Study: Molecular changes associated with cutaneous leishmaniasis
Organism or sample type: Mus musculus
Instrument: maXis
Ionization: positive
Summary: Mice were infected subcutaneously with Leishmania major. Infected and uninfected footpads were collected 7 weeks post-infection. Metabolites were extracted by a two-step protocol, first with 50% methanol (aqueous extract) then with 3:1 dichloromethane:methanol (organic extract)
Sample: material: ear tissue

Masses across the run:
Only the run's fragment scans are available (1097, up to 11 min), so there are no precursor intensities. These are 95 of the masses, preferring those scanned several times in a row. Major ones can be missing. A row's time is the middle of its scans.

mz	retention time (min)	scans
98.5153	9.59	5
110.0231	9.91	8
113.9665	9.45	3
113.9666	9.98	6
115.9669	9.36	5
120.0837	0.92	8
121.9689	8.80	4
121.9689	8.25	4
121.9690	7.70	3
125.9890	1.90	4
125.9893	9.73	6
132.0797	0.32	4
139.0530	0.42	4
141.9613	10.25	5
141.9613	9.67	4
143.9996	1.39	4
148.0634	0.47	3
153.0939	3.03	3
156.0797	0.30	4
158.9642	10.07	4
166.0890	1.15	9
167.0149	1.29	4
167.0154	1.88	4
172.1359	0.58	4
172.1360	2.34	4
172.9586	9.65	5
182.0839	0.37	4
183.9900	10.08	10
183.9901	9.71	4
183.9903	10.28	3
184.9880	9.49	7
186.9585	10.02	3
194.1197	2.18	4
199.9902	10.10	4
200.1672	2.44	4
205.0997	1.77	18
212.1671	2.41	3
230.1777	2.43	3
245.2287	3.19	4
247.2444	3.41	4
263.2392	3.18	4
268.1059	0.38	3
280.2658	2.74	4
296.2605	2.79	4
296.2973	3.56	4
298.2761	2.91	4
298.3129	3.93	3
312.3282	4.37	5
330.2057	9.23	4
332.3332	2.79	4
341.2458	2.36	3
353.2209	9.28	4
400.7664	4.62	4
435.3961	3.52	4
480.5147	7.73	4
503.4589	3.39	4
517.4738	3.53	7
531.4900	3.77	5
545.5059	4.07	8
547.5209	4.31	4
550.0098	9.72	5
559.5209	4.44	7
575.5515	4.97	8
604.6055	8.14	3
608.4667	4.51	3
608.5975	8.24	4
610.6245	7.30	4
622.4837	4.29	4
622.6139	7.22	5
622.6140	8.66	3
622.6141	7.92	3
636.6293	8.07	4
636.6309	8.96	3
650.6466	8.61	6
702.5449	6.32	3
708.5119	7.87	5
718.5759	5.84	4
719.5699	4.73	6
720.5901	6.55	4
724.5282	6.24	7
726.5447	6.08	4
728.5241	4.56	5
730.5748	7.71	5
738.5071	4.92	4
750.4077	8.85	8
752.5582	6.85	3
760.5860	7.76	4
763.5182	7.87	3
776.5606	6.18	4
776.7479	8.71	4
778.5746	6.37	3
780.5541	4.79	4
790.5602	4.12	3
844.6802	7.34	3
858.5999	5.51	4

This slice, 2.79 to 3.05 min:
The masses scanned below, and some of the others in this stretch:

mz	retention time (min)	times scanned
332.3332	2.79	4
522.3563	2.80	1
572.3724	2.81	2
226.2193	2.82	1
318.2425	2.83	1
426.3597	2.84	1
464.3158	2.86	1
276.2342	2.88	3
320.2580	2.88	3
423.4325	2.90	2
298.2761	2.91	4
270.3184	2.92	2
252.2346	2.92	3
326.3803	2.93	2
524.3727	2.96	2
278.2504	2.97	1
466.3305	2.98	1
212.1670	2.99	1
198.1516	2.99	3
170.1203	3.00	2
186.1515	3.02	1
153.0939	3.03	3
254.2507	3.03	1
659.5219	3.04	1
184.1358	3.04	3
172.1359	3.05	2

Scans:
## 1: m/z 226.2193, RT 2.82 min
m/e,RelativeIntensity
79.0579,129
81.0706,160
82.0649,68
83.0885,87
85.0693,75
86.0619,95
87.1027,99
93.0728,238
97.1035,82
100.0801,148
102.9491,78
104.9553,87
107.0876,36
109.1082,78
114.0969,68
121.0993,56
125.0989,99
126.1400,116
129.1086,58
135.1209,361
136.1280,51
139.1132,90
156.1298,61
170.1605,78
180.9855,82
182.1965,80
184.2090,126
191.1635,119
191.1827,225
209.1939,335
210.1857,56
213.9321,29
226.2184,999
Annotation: Losses from the precursor: NH3 to 209.1939, H2O + NH3 to 191.1827, C2H2O to 184.2090. Fragments with one fitting formula: 139.1132 C9H15O+. No formula scored well. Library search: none.

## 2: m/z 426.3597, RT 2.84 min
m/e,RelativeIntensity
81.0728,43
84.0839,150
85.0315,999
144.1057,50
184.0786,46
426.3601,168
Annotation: Composition C25H48NO4+; not identified further. A better scan would help confirm this. Much of the strong signal is not assigned to this ion.

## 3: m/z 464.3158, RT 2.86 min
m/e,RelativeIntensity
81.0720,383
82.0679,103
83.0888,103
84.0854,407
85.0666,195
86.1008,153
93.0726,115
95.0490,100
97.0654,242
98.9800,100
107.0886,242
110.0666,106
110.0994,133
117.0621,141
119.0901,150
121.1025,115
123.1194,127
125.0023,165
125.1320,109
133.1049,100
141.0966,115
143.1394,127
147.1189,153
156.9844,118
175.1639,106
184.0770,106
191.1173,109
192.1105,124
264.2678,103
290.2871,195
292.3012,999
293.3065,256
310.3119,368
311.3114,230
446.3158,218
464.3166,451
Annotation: Composition C23H47NO6P+; not identified further. A better scan would help confirm this. Much of the strong signal is not assigned to this ion.

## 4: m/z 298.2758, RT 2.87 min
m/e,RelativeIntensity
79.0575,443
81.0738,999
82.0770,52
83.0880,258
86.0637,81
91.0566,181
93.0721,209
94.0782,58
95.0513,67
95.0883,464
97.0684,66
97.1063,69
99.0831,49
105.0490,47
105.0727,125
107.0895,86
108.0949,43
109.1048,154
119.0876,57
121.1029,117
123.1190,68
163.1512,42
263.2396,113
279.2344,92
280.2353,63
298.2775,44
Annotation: Tentative composition C18H36NO2+. A better scan would help confirm this. Much of the strong signal is not assigned to this ion.

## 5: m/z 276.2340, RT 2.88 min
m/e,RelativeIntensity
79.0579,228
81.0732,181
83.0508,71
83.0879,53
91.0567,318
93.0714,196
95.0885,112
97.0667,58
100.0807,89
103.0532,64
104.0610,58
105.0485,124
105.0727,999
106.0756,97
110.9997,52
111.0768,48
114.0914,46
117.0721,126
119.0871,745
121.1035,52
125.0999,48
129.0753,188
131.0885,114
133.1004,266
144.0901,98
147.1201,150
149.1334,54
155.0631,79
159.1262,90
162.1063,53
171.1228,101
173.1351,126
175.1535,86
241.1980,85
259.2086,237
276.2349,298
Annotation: Tentative composition C18H30NO+. This spectrum alone may not be enough to confirm it. Much of the strong signal is not assigned to this ion.

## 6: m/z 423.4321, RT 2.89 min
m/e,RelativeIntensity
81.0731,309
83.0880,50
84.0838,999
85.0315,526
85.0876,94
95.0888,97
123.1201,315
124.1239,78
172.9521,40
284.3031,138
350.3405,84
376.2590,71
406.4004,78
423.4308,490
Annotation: Tentative composition C27H55N2O+. Much of the strong signal is not assigned to this ion.

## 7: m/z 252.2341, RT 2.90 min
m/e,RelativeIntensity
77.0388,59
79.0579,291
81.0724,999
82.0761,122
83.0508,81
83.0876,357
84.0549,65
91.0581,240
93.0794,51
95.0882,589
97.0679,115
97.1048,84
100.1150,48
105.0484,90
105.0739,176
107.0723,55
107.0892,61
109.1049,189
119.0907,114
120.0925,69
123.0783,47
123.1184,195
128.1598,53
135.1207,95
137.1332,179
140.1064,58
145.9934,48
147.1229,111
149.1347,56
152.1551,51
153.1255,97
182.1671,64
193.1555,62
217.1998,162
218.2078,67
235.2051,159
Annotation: Tentative composition C16H30NO+. A better scan would help confirm this. Much of the strong signal is not assigned to this ion.

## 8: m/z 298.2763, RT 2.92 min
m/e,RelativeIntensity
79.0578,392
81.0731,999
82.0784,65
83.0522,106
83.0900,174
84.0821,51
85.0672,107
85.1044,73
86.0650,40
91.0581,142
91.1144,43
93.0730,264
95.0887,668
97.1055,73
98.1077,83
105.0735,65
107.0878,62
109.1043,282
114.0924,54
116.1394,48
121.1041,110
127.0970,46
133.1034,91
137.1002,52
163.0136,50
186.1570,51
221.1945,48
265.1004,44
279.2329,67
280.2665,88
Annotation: Tentative composition C18H36NO2+. A better scan would help confirm this. Much of the strong signal is not assigned to this ion.

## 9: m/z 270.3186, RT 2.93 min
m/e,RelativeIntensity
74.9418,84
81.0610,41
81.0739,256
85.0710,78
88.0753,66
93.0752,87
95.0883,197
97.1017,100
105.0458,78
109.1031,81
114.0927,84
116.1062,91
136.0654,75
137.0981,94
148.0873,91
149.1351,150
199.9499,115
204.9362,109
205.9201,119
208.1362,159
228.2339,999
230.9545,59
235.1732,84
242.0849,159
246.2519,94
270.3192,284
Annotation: No formula scored well. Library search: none.

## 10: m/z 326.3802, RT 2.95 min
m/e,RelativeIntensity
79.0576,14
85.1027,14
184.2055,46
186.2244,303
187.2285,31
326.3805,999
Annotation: Composition C22H48N+; not identified further. A better scan would help confirm this.

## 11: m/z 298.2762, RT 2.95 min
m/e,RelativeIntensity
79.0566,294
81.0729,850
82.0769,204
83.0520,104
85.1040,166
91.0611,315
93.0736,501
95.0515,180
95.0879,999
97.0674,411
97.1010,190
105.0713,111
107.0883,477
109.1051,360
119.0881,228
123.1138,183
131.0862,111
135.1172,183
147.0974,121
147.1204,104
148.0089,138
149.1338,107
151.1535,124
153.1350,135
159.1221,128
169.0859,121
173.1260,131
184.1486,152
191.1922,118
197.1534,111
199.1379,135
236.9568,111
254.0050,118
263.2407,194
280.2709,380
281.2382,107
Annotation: Tentative composition C18H36NO2+. A better scan would help confirm this. Much of the strong signal is not assigned to this ion.

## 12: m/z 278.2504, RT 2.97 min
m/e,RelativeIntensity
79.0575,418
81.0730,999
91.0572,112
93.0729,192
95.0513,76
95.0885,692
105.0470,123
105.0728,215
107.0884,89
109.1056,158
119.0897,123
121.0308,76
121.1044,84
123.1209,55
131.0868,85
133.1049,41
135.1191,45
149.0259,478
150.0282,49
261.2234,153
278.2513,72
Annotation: Composition C18H32NO+; not identified further. Much of the strong signal is not assigned to this ion.

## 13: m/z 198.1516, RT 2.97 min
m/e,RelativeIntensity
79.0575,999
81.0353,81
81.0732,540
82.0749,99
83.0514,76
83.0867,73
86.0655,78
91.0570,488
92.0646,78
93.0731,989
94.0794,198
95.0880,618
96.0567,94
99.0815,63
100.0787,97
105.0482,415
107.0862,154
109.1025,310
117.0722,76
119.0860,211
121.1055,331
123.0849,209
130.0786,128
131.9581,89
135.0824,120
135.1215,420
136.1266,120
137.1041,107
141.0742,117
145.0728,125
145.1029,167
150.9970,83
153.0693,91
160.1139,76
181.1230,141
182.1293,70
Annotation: Fragments with one fitting formula: 109.1025 C8H13+, 99.0815 C6H11O+, 83.0867 C6H11+. No formula scored well. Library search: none.

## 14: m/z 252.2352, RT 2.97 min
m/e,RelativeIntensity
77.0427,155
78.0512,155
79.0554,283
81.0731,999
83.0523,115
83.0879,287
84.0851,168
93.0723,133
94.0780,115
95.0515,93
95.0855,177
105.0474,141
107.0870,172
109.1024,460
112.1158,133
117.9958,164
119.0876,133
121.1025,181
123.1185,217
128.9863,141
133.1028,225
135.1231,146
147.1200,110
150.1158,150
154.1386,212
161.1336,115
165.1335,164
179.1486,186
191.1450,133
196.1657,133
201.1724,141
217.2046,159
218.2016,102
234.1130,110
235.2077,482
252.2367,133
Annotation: Losses from the precursor: NH3 to 235.2077. Fragments with one fitting formula: 121.1025 C9H13+, 109.1024 C8H13+, 79.0554 C6H7+. No formula scored well. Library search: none.

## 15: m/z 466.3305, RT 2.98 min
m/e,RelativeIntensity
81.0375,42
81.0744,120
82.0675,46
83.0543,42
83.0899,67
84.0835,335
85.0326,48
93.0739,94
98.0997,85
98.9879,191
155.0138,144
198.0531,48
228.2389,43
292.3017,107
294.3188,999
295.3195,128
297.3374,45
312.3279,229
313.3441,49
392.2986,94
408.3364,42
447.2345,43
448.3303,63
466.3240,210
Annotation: Composition C23H49NO6P+; not identified further.

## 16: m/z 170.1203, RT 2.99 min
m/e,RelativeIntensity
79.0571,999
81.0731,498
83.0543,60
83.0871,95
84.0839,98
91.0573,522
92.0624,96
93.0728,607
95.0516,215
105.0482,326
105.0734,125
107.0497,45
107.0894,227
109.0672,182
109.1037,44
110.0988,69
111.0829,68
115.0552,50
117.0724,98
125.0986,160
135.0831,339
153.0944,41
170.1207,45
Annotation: Losses from the precursor: H2O + NH3 to 135.0831, CH3NO to 125.0986, C3H9NO2 to 79.0571. No formula scored well. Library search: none.

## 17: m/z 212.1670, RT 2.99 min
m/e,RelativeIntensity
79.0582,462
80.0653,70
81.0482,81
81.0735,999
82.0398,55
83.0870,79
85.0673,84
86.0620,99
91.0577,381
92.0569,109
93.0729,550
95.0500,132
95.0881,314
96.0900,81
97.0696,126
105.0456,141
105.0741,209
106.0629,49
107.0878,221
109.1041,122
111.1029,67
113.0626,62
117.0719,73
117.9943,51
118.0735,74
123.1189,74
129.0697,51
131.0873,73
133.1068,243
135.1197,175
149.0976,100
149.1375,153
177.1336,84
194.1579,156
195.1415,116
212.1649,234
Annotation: Losses from the precursor: NH3 to 195.1415, H2O to 194.1579. Fragments with one fitting formula: 95.0500 C6H7O+. No formula scored well. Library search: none.

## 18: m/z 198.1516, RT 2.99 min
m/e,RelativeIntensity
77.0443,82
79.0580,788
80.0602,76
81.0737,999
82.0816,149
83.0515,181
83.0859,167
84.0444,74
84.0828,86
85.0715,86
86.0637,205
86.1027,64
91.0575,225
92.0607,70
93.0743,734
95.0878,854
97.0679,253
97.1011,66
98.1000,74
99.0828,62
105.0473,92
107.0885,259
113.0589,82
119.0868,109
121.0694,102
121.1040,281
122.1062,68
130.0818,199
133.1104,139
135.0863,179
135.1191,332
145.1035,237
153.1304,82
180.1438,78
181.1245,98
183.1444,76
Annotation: Losses from the precursor: C3H9NO2 to 107.0885. No formula scored well. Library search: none.

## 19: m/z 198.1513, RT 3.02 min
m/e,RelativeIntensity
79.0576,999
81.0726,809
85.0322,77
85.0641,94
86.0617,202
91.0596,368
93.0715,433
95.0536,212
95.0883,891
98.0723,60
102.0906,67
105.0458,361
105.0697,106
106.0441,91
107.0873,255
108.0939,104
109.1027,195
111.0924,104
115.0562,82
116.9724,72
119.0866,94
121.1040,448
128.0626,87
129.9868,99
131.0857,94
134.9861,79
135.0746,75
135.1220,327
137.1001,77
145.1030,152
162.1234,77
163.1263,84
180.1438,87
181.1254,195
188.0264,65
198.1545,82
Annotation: Losses from the precursor: NH3 to 181.1254, C3H9NO2 to 107.0873. No formula scored well. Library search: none.

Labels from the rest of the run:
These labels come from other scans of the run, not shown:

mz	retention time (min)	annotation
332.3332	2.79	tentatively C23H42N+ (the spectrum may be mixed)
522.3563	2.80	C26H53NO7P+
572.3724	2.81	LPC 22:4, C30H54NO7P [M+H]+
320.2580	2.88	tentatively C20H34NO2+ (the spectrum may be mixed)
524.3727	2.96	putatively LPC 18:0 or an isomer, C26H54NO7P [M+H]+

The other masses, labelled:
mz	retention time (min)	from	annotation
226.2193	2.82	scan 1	no label
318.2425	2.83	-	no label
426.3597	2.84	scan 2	probably C25H48NO4+ (the spectrum may be mixed)
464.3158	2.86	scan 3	probably C23H47NO6P+ (the spectrum may be mixed)
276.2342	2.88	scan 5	tentatively C18H30NO+ (the spectrum may be mixed)
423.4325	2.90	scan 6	tentatively C27H55N2O+ (the spectrum may be mixed)
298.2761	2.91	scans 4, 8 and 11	tentatively C18H36NO2+ (the spectrum may be mixed)
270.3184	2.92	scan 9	no label
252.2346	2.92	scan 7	tentatively C16H30NO+ (the spectrum may be mixed)
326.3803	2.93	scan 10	probably C22H48N+
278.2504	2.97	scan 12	probably C18H32NO+ (the spectrum may be mixed)
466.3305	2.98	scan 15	probably C23H49NO6P+
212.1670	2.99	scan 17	no label
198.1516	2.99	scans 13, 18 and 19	no label
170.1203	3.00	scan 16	no label
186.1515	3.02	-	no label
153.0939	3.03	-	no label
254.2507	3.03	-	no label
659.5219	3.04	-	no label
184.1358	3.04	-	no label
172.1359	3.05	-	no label